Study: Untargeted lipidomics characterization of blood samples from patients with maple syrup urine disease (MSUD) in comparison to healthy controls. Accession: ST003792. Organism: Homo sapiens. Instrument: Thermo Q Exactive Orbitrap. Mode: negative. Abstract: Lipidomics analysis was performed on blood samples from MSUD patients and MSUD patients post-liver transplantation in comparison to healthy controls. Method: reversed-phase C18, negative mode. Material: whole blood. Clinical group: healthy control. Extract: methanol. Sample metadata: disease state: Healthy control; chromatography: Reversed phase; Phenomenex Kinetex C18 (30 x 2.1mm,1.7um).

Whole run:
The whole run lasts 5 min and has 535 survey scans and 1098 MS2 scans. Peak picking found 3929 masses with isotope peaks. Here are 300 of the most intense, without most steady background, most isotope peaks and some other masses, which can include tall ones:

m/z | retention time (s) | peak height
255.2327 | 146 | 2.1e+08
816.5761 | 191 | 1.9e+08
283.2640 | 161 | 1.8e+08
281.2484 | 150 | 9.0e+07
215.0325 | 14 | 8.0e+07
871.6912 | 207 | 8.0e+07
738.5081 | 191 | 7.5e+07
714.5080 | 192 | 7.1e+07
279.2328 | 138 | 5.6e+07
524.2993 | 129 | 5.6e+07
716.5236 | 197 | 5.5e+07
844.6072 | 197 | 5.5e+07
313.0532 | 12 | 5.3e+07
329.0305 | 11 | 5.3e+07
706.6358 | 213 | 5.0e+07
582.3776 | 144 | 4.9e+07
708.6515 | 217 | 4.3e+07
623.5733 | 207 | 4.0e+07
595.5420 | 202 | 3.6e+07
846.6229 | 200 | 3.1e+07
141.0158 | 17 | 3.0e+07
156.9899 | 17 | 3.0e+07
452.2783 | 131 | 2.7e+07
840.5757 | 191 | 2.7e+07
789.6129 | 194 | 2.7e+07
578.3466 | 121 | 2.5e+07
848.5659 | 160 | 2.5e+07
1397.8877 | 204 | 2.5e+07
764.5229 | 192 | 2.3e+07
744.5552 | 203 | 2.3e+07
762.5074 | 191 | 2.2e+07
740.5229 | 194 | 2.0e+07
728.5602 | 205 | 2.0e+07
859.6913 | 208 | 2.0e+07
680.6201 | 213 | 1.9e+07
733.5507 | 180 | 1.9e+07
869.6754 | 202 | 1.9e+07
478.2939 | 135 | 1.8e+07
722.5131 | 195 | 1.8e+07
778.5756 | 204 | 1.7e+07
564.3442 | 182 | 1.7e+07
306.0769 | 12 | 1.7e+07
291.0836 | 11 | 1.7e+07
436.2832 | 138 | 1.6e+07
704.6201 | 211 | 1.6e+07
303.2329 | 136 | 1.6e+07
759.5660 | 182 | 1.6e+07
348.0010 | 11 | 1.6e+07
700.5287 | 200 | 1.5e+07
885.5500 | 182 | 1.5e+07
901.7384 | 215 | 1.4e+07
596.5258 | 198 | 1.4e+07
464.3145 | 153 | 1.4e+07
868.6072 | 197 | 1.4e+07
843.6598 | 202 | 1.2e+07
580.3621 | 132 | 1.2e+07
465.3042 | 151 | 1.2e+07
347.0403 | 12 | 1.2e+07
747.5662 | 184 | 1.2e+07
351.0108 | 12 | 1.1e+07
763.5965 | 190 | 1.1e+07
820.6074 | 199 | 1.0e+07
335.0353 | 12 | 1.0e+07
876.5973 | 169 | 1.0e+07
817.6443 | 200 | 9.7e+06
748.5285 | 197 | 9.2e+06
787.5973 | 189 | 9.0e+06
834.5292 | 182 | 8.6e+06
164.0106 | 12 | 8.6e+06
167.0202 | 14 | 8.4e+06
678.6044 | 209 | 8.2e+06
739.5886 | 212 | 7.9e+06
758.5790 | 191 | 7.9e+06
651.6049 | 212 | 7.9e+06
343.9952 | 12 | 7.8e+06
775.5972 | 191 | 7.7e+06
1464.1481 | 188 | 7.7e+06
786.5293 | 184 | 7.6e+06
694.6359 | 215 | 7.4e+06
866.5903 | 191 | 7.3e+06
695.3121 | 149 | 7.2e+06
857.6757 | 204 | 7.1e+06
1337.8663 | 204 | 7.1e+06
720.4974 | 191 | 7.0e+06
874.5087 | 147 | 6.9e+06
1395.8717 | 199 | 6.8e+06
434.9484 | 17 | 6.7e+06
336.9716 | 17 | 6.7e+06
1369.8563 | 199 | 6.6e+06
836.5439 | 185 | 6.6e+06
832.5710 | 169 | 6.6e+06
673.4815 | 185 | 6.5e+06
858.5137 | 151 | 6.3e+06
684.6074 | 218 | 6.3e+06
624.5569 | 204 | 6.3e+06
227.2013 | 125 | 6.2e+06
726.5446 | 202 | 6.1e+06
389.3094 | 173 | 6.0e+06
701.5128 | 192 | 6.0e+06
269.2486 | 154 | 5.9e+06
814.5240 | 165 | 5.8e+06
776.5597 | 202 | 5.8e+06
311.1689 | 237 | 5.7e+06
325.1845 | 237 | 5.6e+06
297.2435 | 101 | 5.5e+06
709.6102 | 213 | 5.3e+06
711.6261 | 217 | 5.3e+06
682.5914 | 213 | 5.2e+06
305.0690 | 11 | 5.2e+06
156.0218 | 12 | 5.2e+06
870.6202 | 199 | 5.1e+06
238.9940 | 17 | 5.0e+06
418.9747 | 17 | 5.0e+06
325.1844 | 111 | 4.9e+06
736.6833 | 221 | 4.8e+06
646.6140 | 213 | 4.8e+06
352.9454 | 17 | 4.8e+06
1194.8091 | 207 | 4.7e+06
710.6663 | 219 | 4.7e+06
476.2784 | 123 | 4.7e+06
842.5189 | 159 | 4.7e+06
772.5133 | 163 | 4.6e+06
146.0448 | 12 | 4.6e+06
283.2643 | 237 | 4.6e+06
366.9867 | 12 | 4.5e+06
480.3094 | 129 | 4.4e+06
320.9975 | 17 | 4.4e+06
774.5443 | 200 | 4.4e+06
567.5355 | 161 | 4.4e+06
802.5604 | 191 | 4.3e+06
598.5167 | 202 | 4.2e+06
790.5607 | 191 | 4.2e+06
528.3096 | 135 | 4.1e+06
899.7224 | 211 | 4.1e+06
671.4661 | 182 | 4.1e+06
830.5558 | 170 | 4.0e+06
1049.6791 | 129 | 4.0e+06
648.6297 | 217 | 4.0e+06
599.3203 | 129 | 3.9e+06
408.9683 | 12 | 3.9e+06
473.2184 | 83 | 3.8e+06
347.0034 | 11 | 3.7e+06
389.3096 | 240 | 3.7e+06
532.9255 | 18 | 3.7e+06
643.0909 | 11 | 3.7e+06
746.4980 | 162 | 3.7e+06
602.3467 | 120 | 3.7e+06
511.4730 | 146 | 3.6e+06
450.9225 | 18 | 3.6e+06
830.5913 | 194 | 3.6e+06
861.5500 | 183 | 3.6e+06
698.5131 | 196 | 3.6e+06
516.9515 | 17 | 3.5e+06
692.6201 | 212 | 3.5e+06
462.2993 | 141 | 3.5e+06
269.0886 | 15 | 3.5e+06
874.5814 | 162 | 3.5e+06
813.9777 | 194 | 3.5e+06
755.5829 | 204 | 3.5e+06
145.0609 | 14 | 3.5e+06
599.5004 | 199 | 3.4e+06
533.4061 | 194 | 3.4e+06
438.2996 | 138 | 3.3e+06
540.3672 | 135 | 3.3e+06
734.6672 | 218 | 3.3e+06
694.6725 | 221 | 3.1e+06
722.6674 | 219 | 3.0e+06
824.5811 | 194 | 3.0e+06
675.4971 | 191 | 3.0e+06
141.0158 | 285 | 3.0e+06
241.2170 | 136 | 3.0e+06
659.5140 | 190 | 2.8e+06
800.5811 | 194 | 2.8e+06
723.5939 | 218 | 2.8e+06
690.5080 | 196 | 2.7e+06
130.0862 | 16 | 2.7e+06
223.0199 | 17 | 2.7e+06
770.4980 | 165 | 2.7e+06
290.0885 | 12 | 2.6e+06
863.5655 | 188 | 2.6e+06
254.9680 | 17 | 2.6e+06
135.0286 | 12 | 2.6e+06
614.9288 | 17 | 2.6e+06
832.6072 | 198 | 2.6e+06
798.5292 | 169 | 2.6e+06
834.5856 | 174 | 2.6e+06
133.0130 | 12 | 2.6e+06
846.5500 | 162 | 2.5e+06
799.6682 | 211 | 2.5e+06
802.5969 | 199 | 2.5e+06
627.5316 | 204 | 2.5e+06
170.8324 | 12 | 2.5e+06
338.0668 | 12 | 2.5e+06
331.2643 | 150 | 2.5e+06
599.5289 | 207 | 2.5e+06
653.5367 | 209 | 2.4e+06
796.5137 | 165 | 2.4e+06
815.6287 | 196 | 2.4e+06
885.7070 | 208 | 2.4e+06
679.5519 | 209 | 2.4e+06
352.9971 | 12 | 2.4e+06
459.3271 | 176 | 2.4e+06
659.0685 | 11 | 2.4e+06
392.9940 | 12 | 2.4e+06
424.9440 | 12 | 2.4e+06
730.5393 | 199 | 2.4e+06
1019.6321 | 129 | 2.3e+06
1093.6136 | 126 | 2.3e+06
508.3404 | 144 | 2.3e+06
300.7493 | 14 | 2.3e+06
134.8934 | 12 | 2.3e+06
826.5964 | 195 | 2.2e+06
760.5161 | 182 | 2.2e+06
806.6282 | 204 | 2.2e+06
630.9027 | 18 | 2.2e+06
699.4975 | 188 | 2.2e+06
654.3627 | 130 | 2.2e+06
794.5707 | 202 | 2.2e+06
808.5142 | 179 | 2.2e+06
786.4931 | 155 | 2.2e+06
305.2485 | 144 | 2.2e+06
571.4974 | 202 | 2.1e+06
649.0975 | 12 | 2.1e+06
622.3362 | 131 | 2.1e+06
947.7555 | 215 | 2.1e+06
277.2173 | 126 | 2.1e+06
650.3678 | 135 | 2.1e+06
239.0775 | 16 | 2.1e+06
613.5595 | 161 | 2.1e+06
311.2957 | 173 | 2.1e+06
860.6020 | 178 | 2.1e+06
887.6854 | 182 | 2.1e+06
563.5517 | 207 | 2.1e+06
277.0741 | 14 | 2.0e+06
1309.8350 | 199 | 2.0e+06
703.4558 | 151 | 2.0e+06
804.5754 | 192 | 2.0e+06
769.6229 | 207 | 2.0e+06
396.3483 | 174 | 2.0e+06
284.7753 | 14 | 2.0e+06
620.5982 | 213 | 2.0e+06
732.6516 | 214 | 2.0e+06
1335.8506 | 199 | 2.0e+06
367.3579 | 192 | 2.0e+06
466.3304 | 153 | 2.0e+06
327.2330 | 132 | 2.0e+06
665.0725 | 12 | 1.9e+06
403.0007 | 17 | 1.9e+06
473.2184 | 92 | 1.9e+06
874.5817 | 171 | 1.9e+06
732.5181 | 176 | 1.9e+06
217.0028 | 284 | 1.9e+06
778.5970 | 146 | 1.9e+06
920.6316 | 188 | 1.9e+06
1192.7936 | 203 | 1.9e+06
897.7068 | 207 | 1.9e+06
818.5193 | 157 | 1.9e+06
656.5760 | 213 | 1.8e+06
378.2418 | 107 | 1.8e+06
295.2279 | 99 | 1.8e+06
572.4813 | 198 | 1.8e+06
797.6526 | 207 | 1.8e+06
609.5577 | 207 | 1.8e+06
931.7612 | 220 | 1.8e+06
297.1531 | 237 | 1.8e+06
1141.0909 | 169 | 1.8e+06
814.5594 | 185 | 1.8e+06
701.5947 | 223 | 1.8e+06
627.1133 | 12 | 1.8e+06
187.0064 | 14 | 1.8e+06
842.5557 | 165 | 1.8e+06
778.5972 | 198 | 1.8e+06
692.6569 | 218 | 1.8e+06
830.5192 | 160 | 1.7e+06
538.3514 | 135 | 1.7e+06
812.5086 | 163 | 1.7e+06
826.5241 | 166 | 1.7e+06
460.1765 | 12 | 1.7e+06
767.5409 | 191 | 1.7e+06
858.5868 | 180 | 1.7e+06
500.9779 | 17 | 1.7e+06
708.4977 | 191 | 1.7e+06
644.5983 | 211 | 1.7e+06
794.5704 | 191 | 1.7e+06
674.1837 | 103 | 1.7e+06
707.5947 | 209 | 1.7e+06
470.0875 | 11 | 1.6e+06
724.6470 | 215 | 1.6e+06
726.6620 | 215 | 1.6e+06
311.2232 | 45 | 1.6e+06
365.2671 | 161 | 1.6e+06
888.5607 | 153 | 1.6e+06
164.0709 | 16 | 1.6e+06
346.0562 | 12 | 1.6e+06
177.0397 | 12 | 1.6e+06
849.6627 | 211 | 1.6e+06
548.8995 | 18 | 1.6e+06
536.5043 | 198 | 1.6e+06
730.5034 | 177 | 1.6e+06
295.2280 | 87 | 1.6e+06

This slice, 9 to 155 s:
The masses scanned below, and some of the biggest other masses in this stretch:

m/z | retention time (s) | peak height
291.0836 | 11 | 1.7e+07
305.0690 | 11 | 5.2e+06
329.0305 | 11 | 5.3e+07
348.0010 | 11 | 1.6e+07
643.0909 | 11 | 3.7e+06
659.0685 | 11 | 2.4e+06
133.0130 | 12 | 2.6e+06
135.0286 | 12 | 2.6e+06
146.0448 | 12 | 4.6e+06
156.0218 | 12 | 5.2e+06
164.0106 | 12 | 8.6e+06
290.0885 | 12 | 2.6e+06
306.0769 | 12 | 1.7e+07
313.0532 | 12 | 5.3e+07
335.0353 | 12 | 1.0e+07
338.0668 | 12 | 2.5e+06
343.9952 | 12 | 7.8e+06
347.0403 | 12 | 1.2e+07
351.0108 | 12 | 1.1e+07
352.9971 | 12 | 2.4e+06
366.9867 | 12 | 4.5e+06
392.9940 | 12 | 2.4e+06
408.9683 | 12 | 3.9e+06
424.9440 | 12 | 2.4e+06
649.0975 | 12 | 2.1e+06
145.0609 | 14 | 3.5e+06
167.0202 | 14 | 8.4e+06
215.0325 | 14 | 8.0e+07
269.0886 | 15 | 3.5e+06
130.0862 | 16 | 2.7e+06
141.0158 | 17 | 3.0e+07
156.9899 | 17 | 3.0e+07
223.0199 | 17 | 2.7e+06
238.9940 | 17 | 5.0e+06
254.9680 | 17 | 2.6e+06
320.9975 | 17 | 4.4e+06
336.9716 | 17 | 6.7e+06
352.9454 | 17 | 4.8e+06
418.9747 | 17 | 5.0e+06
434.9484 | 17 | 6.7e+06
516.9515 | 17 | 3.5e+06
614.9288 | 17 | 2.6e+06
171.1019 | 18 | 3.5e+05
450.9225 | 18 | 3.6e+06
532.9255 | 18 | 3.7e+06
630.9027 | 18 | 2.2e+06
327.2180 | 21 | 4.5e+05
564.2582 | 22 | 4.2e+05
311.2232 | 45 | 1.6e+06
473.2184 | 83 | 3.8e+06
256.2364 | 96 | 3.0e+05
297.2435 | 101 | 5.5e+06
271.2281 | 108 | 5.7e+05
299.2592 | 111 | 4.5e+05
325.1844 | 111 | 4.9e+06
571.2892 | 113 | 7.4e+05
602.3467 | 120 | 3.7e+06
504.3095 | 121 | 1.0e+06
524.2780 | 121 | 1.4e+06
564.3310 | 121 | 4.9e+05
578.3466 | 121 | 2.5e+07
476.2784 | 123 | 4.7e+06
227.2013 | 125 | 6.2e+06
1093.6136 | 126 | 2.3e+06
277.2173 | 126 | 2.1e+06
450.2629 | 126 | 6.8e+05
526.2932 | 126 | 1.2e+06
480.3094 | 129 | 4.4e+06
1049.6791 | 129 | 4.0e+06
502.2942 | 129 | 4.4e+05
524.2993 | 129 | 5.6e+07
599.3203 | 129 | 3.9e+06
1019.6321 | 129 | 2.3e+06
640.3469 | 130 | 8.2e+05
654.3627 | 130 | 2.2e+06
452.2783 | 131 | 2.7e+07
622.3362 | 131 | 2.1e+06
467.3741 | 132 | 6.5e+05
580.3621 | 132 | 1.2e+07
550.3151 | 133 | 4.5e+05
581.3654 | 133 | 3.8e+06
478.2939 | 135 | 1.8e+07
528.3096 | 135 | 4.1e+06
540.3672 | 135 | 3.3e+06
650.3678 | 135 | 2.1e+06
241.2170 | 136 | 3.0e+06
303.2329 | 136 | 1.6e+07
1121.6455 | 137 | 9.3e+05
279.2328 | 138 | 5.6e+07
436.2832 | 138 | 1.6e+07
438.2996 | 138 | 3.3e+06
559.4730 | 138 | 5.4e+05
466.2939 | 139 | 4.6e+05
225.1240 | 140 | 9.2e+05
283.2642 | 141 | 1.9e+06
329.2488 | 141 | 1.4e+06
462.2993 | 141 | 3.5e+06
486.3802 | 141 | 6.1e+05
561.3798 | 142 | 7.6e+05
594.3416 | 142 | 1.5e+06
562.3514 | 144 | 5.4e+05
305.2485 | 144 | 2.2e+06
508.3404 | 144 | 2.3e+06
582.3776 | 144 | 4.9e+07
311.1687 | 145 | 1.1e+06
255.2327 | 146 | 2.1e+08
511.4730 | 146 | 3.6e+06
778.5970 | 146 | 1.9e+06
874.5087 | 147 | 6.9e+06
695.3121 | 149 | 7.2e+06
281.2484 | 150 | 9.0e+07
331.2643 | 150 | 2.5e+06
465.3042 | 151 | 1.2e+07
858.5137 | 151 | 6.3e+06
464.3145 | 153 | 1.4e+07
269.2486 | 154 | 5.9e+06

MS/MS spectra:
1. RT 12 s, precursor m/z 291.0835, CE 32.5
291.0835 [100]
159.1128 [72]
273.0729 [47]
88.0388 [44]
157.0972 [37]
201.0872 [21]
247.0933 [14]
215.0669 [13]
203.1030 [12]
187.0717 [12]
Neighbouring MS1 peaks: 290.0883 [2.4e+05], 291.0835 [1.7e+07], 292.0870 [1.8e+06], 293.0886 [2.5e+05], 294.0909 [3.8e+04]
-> C10H16N2O8, seen as [M-H]-. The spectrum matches EDTA, O=C(O)CN(CCN(CC(=O)O)CC(=O)O)CC(=O)O (MSI level 2).
Peak formulas, by exact mass: 157.0972 = C7H13N2O2-; 159.1128 = C7H15N2O2-; 187.0717 = C7H11N2O4-; 201.0872 = C8H13N2O4- (loss of C2H2O4); 203.1030 = C8H15N2O4- (loss of C2O4); 215.0669 = C8H11N2O5- (loss of C2H4O3); 247.0933 = C9H15N2O6- (loss of CO2); 273.0729 = C10H13N2O7- (loss of H2O); 291.0835 = C10H15N2O8- (precursor)

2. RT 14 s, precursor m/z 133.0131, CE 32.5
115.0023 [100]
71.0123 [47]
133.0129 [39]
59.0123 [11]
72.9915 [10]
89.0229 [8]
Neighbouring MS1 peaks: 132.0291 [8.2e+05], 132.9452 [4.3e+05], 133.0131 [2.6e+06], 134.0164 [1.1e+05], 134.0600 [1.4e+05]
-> Losses from the precursor: H2O to 115.0023, C2H4O2 to 72.9915, C2H2O3 to 59.0123.

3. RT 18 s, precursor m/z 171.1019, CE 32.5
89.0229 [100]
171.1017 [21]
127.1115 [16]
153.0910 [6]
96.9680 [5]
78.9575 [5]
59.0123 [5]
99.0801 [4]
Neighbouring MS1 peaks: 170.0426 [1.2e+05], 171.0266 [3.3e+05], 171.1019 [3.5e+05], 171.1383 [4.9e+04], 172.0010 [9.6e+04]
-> Ion formula probably C9H15O3-. Much of the strong signal is not assigned to this ion. The spectrum may be mixed.

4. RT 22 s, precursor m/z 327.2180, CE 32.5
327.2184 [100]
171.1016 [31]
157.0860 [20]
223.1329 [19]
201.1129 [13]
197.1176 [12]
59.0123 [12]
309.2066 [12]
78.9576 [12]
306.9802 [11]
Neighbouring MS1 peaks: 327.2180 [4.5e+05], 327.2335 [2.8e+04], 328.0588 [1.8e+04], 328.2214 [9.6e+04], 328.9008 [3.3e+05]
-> Likely formula C18H32O5 ([M-H]-, ion C18H31O5-).
Peak formulas, by exact mass: 157.0860 = C8H13O3-; 171.1016 = C9H15O3-; 197.1176 = C11H17O3-; 201.1129 = C10H17O4-; 223.1329 = C13H19O3-; 309.2066 = C18H29O4- (loss of H2O); 327.2184 = C18H31O5- (precursor)

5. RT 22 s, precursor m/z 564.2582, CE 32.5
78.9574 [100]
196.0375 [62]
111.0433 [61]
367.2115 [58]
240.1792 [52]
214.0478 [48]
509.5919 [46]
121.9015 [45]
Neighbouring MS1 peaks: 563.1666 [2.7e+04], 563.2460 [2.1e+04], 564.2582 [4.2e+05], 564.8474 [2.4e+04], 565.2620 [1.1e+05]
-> Ion formula probably C25H43NO11P-. Much of the strong signal is not assigned to this ion.

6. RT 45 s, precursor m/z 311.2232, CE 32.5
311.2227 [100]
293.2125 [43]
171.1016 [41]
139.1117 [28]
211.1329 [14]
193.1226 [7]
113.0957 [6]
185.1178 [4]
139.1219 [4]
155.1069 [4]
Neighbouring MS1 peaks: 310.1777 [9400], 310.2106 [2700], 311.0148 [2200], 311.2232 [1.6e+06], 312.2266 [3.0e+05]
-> Composition C18H31O4-; not identified further. This scan alone may not settle the call.
Peak formulas, by exact mass: 155.1069 = C9H15O2-; 171.1016 = C9H15O3-; 185.1178 = C10H17O3-; 193.1226 = C12H17O2-; 211.1329 = C12H19O3-; 293.2125 = C18H29O3- (loss of H2O); 311.2227 = C18H31O4- (precursor)

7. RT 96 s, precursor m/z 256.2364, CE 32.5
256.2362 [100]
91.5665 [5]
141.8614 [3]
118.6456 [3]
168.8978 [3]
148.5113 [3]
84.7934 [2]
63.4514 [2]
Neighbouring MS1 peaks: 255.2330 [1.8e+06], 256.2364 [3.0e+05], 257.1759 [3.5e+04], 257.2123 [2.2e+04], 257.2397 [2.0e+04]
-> Ion formula probably C16H31O2-. What was isolated is the M+1 isotope of that ion.

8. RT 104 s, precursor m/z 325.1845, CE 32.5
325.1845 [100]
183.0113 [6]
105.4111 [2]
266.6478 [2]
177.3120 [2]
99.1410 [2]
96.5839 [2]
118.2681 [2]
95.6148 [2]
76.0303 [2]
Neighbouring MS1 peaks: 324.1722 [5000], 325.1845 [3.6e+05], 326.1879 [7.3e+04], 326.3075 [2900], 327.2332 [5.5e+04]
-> Composition C18H29O3S-; not identified further. This scan alone may not settle the call.

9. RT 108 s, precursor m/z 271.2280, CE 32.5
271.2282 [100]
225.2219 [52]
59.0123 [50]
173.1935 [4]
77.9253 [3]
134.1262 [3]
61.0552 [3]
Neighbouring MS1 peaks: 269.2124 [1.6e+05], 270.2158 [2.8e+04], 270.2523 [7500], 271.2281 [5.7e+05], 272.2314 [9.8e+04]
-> Composition C16H31O3-; not identified further.
Peak formulas, by exact mass: 225.2219 = C15H29O- (loss of CH2O2); 271.2282 = C16H31O3- (precursor)

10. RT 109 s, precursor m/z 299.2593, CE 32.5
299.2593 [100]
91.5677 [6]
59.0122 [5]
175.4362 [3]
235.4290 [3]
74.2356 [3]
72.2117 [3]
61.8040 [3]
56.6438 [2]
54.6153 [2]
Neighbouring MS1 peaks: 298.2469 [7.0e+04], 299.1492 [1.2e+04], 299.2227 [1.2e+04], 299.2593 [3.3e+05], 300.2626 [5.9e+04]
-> Ion formula probably C18H35O3-. This scan alone may not settle the call.

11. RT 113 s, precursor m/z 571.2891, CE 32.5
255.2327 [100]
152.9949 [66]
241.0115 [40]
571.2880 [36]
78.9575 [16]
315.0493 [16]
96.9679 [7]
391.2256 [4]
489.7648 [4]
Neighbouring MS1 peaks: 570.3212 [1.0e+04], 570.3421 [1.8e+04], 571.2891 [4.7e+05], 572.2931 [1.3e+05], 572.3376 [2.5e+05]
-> Fragments are those of a lysophosphatidylinositol. Mass fits LPI 16:0, C25H49O12P, as [M-H]-.
Peak formulas, by exact mass: 152.9949 = C3H6O5P-; 241.0115 = C6H10O8P-; 255.2327 = C16H31O2-; 315.0493 = C9H16O10P-; 391.2256 = C19H36O6P-; 571.2880 = C25H48O12P- (precursor)

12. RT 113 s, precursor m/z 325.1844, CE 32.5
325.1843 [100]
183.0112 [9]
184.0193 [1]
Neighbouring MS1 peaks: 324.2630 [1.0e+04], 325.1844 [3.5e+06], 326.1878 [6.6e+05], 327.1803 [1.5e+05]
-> Likely formula C18H30O3S ([M-H]-, ion C18H29O3S-).
Structure candidates for C18H30O3S [M-H]-, most likely first: 4-dodecan-3-ylbenzenesulfonic acid, CCCCCCCCCC(CC)c1ccc(S(=O)(=O)O)cc1, p=9%; 4-dodecan-6-ylbenzenesulfonic acid, CCCCCCC(CCCCC)c1ccc(S(=O)(=O)O)cc1, p=9%; 4-dodecan-2-ylbenzenesulfonic acid, CCCCCCCCCCC(C)c1ccc(S(=O)(=O)O)cc1, p=6%; Dodecylbenzenesulfonic acid, CCCCCCCCCCCCc1ccc(S(=O)(=O)O)cc1, p=5%; other, p=71%
Peak formulas, by exact mass: 183.0112 = C8H7O3S-; 184.0193 = C8H8O3S-•; 325.1843 = C18H29O3S- (precursor)

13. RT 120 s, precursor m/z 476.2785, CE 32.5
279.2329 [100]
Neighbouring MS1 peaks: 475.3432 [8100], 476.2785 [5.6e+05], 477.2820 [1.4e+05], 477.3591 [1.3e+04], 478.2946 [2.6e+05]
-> [M-H]- of LPE 18:2, C23H44NO7P (rule-based lipid annotation).
Peak formulas, by exact mass: 279.2329 = C18H31O2-

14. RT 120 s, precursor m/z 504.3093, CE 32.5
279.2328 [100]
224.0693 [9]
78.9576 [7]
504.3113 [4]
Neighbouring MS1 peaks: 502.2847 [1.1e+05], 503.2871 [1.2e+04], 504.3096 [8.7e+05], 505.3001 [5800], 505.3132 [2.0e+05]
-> Likely formula C25H48NO7P ([M-H]-, ion C25H47NO7P-).
Structure candidates for C25H48NO7P [M-H]-, most likely first: CCCCCC=CCC=CCCCCCCCC(=O)OCC(O)COP(=O)(O)OCCN(C)C (in silico), p=13%; CCCCCC=CCC=CCCCCCCCC(=O)OC(CO)COP(=O)(O)OCCN(C)C, p=13%; other, p=74%
Peak formulas, by exact mass: 224.0693 = C7H15NO5P-; 279.2328 = C18H31O2-; 504.3113 = C25H47NO7P- (precursor)

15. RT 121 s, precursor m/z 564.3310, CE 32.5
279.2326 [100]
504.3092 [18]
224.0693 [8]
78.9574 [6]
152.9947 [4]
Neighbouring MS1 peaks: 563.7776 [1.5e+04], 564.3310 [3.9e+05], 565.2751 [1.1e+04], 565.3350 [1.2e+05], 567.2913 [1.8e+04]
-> Comes out with scan 14, and the two masses fit one molecule, C25H48NO7P, as [M-H]- there and [M+CH3COO]- here. Going by this scan only: Level 3: LPC 18:2 | C26H50NO7P | [M+HCOO]-. The chain is known only by its carbons and double bonds.
Peak formulas, by exact mass: 152.9947 = C3H6O5P-; 224.0693 = C7H15NO5P-; 279.2326 = C18H31O2-; 504.3092 = C25H47NO7P- (loss of C2H4O2)

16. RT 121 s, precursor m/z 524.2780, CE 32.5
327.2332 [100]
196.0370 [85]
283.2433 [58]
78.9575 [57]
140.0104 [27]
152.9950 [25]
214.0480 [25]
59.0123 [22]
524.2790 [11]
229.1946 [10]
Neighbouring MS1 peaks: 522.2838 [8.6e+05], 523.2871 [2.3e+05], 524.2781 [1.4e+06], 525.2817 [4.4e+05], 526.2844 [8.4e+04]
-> [M-H]- of LPE 22:6, C27H44NO7P (rule-based lipid annotation).
Peak formulas, by exact mass: 140.0104 = C6H4O4-•; 152.9950 = C3H6O5P-; 196.0370 = C5H11NO5P-; 214.0480 = C5H13NO6P-; 283.2433 = C21H31-; 327.2332 = C22H31O2-; 524.2790 = C27H43NO7P- (precursor)

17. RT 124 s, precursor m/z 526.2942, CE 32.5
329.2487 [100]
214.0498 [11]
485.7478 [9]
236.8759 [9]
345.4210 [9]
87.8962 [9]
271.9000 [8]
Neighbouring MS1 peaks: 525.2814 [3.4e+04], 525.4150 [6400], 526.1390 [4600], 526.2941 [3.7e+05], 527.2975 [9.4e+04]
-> Level 3: LPE 22:5 | C27H46NO7P | [M-H]-.
Peak formulas, by exact mass: 214.0498 = C12H8NO3-; 329.2487 = C22H33O2-

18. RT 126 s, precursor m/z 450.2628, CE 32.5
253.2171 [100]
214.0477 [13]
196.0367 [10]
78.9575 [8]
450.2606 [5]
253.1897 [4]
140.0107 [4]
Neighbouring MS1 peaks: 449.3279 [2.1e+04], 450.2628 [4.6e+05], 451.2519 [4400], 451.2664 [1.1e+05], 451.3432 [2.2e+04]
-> Lipid: LPE 16:1 (C21H42NO7P, [M-H]-). The chain is known only by its carbons and double bonds.
Peak formulas, by exact mass: 140.0107 = C2H7NO4P-; 214.0477 = C5H13NO6P-; 253.2171 = C16H29O2-; 450.2606 = C21H41NO7P- (precursor)

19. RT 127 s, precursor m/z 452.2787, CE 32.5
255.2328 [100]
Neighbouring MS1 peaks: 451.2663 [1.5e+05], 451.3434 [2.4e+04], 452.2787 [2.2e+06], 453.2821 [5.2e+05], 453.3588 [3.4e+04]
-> lysophosphatidylethanolamine; LPE 16:0; C21H44NO7P; [M-H]-. The spectrum gives chain length, not branching or attachment site.
Peak formulas, by exact mass: 255.2328 = C16H31O2-

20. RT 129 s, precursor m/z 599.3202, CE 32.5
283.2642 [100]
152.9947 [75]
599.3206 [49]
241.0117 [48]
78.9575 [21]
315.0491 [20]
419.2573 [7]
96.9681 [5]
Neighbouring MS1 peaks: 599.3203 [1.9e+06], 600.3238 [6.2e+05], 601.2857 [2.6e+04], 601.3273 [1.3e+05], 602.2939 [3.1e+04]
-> lysophosphatidylinositol; LPI 18:0; C27H53O12P; [M-H]-.
Peak formulas, by exact mass: 152.9947 = C3H6O5P-; 241.0117 = C6H10O8P-; 283.2642 = C18H35O2-; 315.0491 = C9H16O10P-; 419.2573 = C21H40O6P-; 599.3206 = C27H52O12P- (precursor)

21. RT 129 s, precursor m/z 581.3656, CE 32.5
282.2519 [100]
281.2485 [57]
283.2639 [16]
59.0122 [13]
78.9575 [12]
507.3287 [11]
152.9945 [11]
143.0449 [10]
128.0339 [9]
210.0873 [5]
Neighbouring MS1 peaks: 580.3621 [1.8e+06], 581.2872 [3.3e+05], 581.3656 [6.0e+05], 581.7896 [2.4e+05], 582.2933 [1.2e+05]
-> Composition C28H55NO9P-; not identified further. What was isolated is the M+1 isotope of that ion. The spectrum may be mixed.

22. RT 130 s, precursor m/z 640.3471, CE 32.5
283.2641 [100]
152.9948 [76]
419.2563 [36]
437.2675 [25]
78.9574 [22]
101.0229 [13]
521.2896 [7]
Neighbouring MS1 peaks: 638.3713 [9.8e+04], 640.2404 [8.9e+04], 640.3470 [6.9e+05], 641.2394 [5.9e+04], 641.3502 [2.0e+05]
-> Composition C29H55NO12P-; not identified further. This ion alone may not settle the call.
Peak formulas, by exact mass: 152.9948 = C3H6O5P-; 283.2641 = C18H35O2-; 419.2563 = C21H40O6P-; 437.2675 = C21H42O7P-; 521.2896 = C25H46O9P-

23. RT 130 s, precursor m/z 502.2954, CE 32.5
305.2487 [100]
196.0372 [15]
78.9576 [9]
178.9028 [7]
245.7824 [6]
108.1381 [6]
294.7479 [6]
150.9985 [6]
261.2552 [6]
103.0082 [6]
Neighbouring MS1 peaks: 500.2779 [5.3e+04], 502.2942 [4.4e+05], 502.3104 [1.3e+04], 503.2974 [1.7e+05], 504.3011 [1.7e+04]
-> lysophosphatidylethanolamine; LPE 20:3; C25H46NO7P; [M-H]-.
Peak formulas, by exact mass: 196.0372 = C5H11NO5P-; 305.2487 = C20H33O2-

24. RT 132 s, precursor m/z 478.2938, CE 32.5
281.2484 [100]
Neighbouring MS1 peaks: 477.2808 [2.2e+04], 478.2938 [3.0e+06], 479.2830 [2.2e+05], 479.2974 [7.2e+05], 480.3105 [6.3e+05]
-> [M-H]- of LPE 18:1, C23H46NO7P (rule-based lipid annotation).
Peak formulas, by exact mass: 281.2484 = C18H33O2-

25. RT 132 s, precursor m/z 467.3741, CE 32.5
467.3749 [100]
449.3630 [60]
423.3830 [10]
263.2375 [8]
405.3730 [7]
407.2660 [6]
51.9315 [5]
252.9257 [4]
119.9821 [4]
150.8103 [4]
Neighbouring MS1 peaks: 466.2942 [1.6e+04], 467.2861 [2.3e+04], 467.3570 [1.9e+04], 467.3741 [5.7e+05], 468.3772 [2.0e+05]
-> Likely formula C28H52O5 ([M-H]-, ion C28H51O5-).
Peak formulas, by exact mass: 263.2375 = C18H31O-; 405.3730 = C27H49O2- (loss of CH2O3); 423.3830 = C27H51O3- (loss of CO2); 449.3630 = C28H49O4- (loss of H2O); 467.3749 = C28H51O5- (precursor)

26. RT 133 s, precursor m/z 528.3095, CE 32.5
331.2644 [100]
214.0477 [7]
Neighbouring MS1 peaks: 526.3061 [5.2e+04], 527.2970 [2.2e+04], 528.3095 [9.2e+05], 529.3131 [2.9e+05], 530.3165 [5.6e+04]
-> [M-H]- of LPE 22:4, C27H48NO7P (rule-based lipid annotation).
Peak formulas, by exact mass: 214.0477 = C5H13NO6P-; 331.2644 = C22H35O2-

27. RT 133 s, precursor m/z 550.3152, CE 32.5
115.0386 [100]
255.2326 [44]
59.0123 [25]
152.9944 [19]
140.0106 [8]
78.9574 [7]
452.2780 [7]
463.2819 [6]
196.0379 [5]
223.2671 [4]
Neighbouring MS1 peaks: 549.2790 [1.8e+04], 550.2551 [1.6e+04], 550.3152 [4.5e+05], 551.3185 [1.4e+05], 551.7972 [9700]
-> Ion formula probably C26H49NO9P-. This ion alone may not settle the call.

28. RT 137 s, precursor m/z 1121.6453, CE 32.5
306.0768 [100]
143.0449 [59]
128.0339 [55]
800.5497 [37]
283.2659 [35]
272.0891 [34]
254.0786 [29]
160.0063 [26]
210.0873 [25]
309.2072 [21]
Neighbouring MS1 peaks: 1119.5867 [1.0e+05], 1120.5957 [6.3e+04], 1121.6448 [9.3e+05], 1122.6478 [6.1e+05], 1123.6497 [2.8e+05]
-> No annotation.

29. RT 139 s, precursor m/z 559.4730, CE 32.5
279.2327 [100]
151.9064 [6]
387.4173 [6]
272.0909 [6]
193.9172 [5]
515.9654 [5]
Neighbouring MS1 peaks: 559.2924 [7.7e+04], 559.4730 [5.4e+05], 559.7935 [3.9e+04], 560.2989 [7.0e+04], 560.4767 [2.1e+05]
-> Composition C36H63O4-; not identified further.
Peak formulas, by exact mass: 279.2327 = C18H31O2-

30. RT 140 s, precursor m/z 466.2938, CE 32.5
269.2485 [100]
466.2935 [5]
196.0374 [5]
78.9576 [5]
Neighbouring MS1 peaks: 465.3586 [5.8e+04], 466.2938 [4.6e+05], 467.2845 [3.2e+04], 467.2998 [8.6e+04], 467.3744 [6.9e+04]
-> LPE 17:0, C22H46NO7P, [M-H]-; lysophosphatidylethanolamine by its class-specific fragments. The spectrum gives chain length, not branching or attachment site.
Peak formulas, by exact mass: 196.0374 = C5H11NO5P-; 269.2485 = C17H33O2-; 466.2935 = C22H45NO7P- (precursor)

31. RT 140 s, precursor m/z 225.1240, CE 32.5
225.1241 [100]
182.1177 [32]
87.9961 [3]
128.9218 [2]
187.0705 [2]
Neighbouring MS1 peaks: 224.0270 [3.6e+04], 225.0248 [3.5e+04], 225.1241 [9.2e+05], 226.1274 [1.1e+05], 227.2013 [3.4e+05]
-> Likely formula C11H18N2O3 ([M-H]-, ion C11H17N2O3-). Likely class: Diazines. This scan alone may not settle the call.
Structure candidates for C11H18N2O3 [M-H]-, most likely first: pentobarbital, CCCC(C)C1(CC)C(=O)NC(=O)NC1=O, p=24%; Amobarbital, CCC1(CCC(C)C)C(=O)N=C(O)NC1=O, p=18%; 5-ethyl-5-pentan-3-yl-1,3-diazinane-2,4,6-trione, CCC(CC)C1(CC)C(=O)NC(=O)NC1=O, p=5%; 5-ethyl-5-pentyl-1,3-diazinane-2,4,6-trione, CCCCCC1(CC)C(=O)NC(=O)NC1=O, p=5%; 5-butyl-5-propyl-1,3-diazinane-2,4,6-trione, CCCCC1(CCC)C(=O)NC(=O)NC1=O, p=3%; other, p=45%
Peak formulas, by exact mass: 182.1177 = C10H16NO2- (loss of HNCO); 225.1241 = C11H17N2O3- (precursor)

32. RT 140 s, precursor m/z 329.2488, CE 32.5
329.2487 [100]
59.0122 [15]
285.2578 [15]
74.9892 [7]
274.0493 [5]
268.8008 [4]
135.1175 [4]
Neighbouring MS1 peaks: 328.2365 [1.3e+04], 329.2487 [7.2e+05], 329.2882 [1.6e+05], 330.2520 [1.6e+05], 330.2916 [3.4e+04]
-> Ion formula probably C22H33O2-.

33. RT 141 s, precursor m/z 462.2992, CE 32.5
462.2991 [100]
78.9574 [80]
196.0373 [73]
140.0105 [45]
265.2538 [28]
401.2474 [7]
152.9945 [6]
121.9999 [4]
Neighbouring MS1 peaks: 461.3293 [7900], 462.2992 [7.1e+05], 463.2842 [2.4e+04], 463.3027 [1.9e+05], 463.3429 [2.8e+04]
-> Composition C23H45NO6P-; not identified further. This ion alone may not settle the call.

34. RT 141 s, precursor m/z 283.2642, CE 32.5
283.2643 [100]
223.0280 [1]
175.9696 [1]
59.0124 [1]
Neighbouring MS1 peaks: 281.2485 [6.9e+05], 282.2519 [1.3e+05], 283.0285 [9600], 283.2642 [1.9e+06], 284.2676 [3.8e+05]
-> Composition C18H35O2-; not identified further. May be an in-source fragment.

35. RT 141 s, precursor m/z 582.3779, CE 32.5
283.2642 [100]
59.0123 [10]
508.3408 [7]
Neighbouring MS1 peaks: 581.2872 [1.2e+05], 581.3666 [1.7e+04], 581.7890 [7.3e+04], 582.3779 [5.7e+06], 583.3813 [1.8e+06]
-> LPC 18:0, C26H54NO7P, [M+CH3COO]- (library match).
Peak formulas, by exact mass: 283.2642 = C18H35O2-

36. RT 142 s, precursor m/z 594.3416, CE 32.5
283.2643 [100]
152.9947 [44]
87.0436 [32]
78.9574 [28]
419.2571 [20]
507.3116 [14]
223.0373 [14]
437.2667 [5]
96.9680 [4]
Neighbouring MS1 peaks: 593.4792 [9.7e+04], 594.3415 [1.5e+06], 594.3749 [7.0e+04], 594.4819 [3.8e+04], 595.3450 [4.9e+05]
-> A weak lead: PS 22:0, C28H54NO10P, [M-H]-.
Peak formulas, by exact mass: 223.0373 = C7H12O6P-; 283.2643 = C18H35O2-; 419.2571 = C21H40O6P-; 437.2667 = C21H42O7P-

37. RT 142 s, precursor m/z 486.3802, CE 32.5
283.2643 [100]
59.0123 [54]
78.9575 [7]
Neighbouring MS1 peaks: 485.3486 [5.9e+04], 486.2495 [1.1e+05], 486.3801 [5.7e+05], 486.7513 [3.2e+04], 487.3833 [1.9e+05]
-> Ion formula probably C27H52NO6-. This scan alone may not settle the call.
Peak formulas, by exact mass: 283.2643 = C18H35O2-

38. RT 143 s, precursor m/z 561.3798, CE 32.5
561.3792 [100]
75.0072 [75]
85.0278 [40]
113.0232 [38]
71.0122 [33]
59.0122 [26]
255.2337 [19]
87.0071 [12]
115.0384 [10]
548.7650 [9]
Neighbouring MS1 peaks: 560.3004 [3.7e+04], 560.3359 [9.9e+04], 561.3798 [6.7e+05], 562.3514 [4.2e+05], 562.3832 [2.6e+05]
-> Likely formula C33H54O7 ([M-H]-, ion C33H53O7-). Much of the strong signal is not assigned to this ion.

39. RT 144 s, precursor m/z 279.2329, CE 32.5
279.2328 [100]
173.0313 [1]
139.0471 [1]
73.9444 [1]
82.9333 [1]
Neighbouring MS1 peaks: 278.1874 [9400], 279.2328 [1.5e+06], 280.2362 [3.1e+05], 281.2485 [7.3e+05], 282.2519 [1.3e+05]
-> Ion formula probably C18H31O2-. May be an in-source fragment.

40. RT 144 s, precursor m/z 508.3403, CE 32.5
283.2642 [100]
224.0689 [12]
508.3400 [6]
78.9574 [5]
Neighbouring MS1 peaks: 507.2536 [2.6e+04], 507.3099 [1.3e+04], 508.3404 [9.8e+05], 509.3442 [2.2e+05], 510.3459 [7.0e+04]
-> Likely formula C25H52NO7P ([M-H]-, ion C25H51NO7P-).
Structure candidates for C25H52NO7P [M-H]-, most likely first: CCCCCCCCCCCCCCCCCC(=O)OCC(O)COP(=O)(O)OCCN(C)C, p=47%; other, p=53%
Peak formulas, by exact mass: 224.0689 = C7H15NO5P-; 283.2642 = C18H35O2-; 508.3400 = C25H51NO7P- (precursor)

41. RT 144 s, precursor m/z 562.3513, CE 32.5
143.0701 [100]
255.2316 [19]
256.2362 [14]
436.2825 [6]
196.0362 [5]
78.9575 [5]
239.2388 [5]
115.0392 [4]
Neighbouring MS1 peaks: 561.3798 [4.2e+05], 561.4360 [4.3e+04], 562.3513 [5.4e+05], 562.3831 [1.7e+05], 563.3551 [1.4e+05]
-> Ion formula probably C28H53NO8P-.

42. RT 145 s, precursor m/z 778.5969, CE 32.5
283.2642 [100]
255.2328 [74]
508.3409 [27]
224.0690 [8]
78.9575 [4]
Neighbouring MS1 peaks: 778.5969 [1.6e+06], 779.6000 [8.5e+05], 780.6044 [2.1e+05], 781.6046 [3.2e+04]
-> A weak lead: PC O-33:0, C41H84NO7P, [M+HCOO]-.
Peak formulas, by exact mass: 224.0690 = C7H15NO5P-; 255.2328 = C16H31O2-; 283.2642 = C18H35O2-; 508.3409 = C25H51NO7P-

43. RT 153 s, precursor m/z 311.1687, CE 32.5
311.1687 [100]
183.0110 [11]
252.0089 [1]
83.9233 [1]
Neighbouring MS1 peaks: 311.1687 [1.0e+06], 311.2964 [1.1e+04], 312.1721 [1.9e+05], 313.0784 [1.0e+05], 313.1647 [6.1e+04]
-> Likely formula C17H28O3S ([M-H]-, ion C17H27O3S-). Likely class: Benzene and substituted derivatives. This scan alone may not settle the call.
Structure candidates for C17H28O3S [M-H]-, most likely first: 4-undecan-3-ylbenzenesulfonic acid, CCCCCCCCC(CC)c1ccc(S(=O)(=O)O)cc1, p=12%; 4-undecan-6-ylbenzenesulfonic acid, CCCCCC(CCCCC)c1ccc(S(=O)(=O)O)cc1, p=10%; C11-LAS, CCCCCCC(CCCC)c1ccc(S(=O)(=O)O)cc1, p=6%; 4-undecan-2-ylbenzenesulfonic acid, CCCCCCCCCC(C)c1ccc(S(=O)(=O)O)cc1, p=6%; other, p=66%
Peak formulas, by exact mass: 183.0110 = C8H7O3S-; 311.1687 = C17H27O3S- (precursor)

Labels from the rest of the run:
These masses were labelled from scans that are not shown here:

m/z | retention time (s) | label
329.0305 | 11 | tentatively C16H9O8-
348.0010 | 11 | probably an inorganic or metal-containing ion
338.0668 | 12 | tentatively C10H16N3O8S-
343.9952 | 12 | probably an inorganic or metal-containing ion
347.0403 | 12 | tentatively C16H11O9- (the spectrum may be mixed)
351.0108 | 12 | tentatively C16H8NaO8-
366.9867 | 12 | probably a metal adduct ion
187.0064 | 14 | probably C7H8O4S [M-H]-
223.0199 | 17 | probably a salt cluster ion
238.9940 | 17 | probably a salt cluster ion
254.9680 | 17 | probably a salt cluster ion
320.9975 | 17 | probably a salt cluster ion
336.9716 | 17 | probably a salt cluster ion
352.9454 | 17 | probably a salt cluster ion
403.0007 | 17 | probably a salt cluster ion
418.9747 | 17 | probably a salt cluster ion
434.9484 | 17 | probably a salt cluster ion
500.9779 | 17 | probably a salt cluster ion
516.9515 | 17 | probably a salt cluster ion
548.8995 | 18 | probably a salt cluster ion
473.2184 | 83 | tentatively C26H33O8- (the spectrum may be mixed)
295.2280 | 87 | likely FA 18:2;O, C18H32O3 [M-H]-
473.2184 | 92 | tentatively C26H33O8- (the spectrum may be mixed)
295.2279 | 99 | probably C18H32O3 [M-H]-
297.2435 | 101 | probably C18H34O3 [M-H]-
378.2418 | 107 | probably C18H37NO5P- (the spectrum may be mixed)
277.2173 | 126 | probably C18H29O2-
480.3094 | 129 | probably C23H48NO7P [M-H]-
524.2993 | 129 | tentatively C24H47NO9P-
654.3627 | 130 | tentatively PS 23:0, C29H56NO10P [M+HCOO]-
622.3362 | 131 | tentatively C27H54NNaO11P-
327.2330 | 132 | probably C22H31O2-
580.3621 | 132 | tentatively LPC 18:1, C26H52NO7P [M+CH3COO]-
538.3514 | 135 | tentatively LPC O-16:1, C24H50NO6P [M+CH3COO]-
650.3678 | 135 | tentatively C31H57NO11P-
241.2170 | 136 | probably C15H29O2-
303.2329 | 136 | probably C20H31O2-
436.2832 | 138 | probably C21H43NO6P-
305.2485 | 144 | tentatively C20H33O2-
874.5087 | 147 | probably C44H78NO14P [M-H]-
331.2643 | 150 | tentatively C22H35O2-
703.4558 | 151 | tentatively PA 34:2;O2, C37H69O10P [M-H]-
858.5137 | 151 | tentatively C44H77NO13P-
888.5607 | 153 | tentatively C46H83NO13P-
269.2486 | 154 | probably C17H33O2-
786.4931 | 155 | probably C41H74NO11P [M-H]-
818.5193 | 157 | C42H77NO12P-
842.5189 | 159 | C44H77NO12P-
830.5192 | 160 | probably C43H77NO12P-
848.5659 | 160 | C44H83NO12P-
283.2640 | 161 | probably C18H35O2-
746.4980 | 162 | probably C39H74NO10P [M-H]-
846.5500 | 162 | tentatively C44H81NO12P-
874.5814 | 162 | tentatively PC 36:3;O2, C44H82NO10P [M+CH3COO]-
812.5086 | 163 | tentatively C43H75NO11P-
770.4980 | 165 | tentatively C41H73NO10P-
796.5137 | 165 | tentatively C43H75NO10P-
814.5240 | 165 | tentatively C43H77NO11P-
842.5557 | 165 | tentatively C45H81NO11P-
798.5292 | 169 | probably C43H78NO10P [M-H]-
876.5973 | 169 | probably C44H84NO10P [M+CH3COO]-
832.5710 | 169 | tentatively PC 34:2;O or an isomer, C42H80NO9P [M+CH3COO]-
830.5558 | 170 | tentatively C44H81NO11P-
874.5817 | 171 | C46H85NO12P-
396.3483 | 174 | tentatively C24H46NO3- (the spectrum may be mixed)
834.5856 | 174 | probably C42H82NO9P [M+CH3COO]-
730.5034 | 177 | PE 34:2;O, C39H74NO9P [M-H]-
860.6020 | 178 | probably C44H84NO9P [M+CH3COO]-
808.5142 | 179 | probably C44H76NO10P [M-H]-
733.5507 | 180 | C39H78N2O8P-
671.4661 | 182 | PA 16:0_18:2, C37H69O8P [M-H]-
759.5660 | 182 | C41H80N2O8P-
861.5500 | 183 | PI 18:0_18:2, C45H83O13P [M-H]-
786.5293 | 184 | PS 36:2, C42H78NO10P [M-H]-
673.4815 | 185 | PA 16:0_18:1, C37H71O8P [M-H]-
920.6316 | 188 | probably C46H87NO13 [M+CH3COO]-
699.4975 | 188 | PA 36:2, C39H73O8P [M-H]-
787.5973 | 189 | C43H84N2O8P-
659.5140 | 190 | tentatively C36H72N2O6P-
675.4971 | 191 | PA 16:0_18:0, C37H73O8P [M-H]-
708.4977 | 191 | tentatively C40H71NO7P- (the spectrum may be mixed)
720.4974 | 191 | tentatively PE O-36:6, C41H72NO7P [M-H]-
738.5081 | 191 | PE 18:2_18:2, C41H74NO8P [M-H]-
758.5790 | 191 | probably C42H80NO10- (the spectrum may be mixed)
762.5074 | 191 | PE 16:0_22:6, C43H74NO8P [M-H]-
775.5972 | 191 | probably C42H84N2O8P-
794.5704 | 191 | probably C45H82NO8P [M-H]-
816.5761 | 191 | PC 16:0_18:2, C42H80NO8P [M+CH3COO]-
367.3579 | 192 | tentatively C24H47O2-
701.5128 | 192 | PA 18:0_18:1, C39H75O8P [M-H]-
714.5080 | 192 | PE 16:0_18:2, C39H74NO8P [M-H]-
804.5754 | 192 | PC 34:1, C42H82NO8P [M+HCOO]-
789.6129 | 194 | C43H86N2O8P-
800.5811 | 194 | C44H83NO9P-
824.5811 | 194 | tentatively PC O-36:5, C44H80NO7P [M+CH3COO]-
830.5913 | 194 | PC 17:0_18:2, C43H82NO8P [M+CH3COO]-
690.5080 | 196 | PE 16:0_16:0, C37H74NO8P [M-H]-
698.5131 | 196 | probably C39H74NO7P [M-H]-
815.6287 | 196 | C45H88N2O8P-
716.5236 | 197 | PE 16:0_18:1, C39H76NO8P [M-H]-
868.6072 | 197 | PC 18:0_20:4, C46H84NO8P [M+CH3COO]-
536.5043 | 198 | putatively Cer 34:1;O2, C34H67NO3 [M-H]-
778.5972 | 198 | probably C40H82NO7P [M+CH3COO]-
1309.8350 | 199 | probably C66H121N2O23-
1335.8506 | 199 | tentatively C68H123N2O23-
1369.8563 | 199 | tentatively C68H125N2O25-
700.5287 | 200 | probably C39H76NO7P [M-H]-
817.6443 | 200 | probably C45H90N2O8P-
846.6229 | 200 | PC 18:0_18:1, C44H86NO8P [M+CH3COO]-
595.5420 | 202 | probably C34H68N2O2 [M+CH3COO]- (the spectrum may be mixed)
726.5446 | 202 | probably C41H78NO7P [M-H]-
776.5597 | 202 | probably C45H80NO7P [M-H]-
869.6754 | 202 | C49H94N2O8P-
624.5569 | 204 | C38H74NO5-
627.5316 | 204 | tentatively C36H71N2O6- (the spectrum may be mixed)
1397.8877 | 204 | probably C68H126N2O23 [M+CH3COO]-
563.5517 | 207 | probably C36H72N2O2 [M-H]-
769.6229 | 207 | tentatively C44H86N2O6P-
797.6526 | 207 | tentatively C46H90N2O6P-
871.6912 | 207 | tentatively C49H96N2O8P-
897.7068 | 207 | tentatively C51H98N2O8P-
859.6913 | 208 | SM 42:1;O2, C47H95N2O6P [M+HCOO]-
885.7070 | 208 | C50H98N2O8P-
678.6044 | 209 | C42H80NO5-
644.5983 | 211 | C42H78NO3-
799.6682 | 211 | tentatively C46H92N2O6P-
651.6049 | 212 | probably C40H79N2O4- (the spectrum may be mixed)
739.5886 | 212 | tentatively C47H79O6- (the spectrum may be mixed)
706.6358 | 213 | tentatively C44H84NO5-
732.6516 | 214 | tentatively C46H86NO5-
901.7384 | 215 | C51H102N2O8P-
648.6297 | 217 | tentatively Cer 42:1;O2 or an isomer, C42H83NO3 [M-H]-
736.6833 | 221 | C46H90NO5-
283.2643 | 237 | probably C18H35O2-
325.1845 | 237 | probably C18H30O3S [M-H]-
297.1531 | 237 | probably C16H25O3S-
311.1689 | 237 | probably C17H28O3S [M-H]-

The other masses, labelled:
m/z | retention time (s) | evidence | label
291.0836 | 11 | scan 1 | putatively EDTA, C10H16N2O8 [M-H]-, usually a lab contaminant
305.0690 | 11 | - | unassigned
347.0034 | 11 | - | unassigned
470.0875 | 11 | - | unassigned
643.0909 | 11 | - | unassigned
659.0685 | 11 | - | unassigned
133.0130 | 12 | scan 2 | unassigned
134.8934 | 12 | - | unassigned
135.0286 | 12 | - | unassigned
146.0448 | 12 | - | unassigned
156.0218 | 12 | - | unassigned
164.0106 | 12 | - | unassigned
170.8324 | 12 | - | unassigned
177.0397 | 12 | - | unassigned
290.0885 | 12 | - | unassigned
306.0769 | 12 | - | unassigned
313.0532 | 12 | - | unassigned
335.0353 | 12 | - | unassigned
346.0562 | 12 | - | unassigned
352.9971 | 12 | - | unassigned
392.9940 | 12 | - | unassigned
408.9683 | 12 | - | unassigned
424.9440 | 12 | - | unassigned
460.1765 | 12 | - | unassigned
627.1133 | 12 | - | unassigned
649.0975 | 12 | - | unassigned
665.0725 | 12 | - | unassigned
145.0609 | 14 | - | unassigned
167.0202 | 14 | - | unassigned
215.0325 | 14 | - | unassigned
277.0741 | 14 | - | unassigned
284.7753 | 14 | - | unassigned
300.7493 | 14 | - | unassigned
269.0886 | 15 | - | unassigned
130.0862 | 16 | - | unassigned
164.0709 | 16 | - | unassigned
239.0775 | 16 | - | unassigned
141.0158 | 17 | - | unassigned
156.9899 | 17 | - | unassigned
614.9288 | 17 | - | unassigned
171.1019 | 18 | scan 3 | tentatively C9H15O3- (the spectrum may be mixed)
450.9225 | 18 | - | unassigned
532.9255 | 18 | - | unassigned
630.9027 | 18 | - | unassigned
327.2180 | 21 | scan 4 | probably C18H32O5 [M-H]-
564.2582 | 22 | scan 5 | tentatively C25H43NO11P- (the spectrum may be mixed)
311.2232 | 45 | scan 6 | probably C18H31O4-
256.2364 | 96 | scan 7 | perhaps an isotope peak of C16H31O2-
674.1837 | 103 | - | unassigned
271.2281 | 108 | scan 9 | C16H31O3-
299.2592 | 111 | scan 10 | tentatively C18H35O3-
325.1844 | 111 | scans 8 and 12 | probably C18H30O3S [M-H]-
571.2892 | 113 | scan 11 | LPI 16:0, C25H49O12P [M-H]-
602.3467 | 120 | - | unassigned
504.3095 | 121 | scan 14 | probably C25H48NO7P [M-H]-
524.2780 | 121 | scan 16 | LPE 22:6, C27H44NO7P [M-H]-
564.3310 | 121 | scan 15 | LPC 18:2, C26H50NO7P [M+HCOO]-
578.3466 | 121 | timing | probably [M+CH3COO]- of the molecule that gives 564.3310 (LPC 18:2)
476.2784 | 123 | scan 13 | LPE 18:2, C23H44NO7P [M-H]-
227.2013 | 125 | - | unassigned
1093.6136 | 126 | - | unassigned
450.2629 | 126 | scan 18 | LPE 16:1, C21H42NO7P [M-H]-
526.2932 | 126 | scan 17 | LPE 22:5, C27H46NO7P [M-H]-
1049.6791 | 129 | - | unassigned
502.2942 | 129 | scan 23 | LPE 20:3, C25H46NO7P [M-H]-
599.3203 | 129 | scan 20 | LPI 18:0, C27H53O12P [M-H]-
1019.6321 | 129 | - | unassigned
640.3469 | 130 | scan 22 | probably C29H55NO12P-
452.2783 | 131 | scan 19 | LPE 16:0, C21H44NO7P [M-H]-
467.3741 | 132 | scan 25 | probably C28H52O5 [M-H]-
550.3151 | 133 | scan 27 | tentatively C26H49NO9P-
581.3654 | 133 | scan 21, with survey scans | probably an isotope peak of 580.3621
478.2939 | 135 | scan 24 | LPE 18:1, C23H46NO7P [M-H]-
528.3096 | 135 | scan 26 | LPE 22:4, C27H48NO7P [M-H]-
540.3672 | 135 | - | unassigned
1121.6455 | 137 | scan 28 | unassigned
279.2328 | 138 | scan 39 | tentatively C18H31O2-
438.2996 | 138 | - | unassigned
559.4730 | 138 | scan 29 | C36H63O4-
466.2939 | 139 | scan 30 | LPE 17:0, C22H46NO7P [M-H]-
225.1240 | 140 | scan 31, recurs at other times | probably C11H18N2O3 [M-H]- (perhaps background, or a peak's tail)
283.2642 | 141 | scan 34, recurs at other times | probably C18H35O2- (perhaps background, or a peak's tail)
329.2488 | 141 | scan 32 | tentatively C22H33O2-
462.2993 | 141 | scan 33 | probably C23H45NO6P-
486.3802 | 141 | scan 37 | tentatively C27H52NO6-
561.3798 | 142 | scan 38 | probably C33H54O7 [M-H]- (the spectrum may be mixed)
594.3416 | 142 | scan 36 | tentatively PS 22:0, C28H54NO10P [M-H]-
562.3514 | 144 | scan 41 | tentatively C28H53NO8P-
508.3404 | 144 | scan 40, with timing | C25H51NO7P-, probably an in-source fragment of the molecule that gives 778.5970 (tentatively PC O-33:0)
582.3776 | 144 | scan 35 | putatively LPC 18:0, C26H54NO7P [M+CH3COO]-
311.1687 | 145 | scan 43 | probably C17H28O3S [M-H]-
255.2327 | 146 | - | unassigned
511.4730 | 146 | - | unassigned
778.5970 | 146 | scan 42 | tentatively PC O-33:0, C41H84NO7P [M+HCOO]-
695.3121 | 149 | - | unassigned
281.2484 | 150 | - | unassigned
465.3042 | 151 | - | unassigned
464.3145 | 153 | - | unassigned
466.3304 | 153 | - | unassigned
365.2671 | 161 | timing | probably [M-H+CH3COONa]- of the molecule that gives 283.2640 (C18H36O2)
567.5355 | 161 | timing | probably [2M-H]- of the molecule that gives 283.2640 (C18H36O2)
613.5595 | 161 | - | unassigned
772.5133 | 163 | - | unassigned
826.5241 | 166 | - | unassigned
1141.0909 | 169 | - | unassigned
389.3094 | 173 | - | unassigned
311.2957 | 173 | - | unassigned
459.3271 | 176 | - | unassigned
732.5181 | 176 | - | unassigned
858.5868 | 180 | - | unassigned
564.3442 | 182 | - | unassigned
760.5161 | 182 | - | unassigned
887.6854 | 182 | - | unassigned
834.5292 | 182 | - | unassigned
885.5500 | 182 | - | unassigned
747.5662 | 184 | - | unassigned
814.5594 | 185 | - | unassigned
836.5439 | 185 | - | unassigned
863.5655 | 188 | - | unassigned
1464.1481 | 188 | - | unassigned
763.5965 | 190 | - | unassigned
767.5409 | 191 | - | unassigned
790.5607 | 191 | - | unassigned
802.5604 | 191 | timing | probably [M+HCOO]- of the molecule that gives 816.5761 (PC 16:0_18:2)
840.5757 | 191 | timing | probably [M-H+CH3COONa]- of the molecule that gives 804.5754 (PC 34:1)
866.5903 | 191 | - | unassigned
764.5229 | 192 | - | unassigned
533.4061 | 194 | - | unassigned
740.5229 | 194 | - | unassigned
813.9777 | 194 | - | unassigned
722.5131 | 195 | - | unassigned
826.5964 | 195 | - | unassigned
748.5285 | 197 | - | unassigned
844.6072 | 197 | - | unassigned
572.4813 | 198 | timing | probably [M+Cl]- of the molecule that gives 536.5043 (putatively Cer 34:1;O2)
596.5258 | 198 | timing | probably [M+CH3COO]- of the molecule that gives 536.5043 (putatively Cer 34:1;O2)
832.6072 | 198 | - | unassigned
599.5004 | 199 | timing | probably [M+NO3]- of the molecule that gives 536.5043 (putatively Cer 34:1;O2)
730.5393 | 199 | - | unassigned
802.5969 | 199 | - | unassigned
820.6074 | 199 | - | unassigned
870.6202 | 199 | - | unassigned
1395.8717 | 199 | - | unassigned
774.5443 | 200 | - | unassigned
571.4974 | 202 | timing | probably [M+Cl]- of the molecule that gives 595.5420 (C34H68N2O2)
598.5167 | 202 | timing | probably [M+NO3]- of the molecule that gives 595.5420 (C34H68N2O2)
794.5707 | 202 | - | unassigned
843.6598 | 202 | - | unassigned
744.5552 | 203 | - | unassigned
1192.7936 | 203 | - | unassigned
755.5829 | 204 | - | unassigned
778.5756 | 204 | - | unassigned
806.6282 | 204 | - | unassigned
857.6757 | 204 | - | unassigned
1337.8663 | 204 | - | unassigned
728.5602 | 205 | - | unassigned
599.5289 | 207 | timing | probably [M+Cl]- of the molecule that gives 563.5517 (C36H72N2O2)
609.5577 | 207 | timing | probably [M+HCOO]- of the molecule that gives 563.5517 (C36H72N2O2)
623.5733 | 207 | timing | probably [M+CH3COO]- of the molecule that gives 563.5517 (C36H72N2O2)
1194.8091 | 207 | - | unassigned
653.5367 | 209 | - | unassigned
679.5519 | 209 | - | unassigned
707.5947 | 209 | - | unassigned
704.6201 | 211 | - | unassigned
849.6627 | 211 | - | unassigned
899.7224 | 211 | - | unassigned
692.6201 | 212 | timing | probably [M+HCOO]- of the molecule that gives 706.6358 (tentatively C42H81NO3)
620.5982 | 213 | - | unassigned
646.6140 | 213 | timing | probably [M-H]- of the molecule that gives 706.6358 (tentatively C42H81NO3)
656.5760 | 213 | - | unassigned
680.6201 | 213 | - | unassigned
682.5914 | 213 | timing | probably [M+Cl]- of the molecule that gives 706.6358 (tentatively C42H81NO3)
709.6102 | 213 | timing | probably [M+NO3]- of the molecule that gives 706.6358 (tentatively C42H81NO3)
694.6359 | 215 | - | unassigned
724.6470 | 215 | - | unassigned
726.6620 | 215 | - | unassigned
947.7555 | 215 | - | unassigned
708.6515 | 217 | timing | probably [M+CH3COO]- of the molecule that gives 648.6297 (tentatively Cer 42:1;O2 or an isomer)
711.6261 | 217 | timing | probably [M+NO3]- of the molecule that gives 648.6297 (tentatively Cer 42:1;O2 or an isomer)
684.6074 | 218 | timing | probably [M+Cl]- of the molecule that gives 648.6297 (tentatively Cer 42:1;O2 or an isomer)
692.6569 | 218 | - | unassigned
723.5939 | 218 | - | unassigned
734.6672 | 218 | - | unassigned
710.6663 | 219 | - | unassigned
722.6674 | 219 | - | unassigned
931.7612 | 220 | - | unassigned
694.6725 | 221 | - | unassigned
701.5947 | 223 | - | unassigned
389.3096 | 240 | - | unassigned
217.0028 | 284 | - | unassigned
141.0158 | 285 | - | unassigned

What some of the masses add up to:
- At 121 s, 2 masses probably come from one molecule, LPC 18:2 (C26H50NO7P): 564.3310 [M+HCOO]- and 578.3466 [M+CH3COO]-.
- At 146 s, 2 masses probably come from one molecule, tentatively PC O-33:0 (C41H84NO7P): 778.5970 [M+HCOO]- and 508.3404 fragment.
- At 161 s, 3 masses probably come from one molecule, C18H36O2: 283.2640 [M-H]-, 365.2671 [M-H+CH3COONa]- and 567.5355 [2M-H]-.
- At 191 s, 2 masses probably come from one molecule, PC 16:0_18:2 (C42H80NO8P): 816.5761 [M+CH3COO]- and 802.5604 [M+HCOO]-.
- At 192 s, 2 masses probably come from one molecule, PC 34:1 (C42H82NO8P): 804.5754 [M+HCOO]- and 840.5757 [M-H+CH3COONa]-.
- At 198 s, 4 masses probably come from one molecule, putatively Cer 34:1;O2 (C34H67NO3): 536.5043 [M-H]-, 596.5258 [M+CH3COO]-, 572.4813 [M+Cl]- and 599.5004 [M+NO3]-.
- At 202 s, 3 masses probably come from one molecule, C34H68N2O2: 595.5420 [M+CH3COO]-, 571.4974 [M+Cl]- and 598.5167 [M+NO3]-.
- At 207 s, 4 masses probably come from one molecule, C36H72N2O2: 563.5517 [M-H]-, 609.5577 [M+HCOO]-, 623.5733 [M+CH3COO]- and 599.5289 [M+Cl]-.
- At 213 s, 5 masses probably come from one molecule, C42H81NO3: 706.6358 [M+CH3COO]-, 646.6140 [M-H]-, 692.6201 [M+HCOO]-, 682.5914 [M+Cl]- and 709.6102 [M+NO3]-.
- At 217 s, 4 masses probably come from one molecule, tentatively Cer 42:1;O2 or an isomer (C42H83NO3): 648.6297 [M-H]-, 708.6515 [M+CH3COO]-, 684.6074 [M+Cl]- and 711.6261 [M+NO3]-.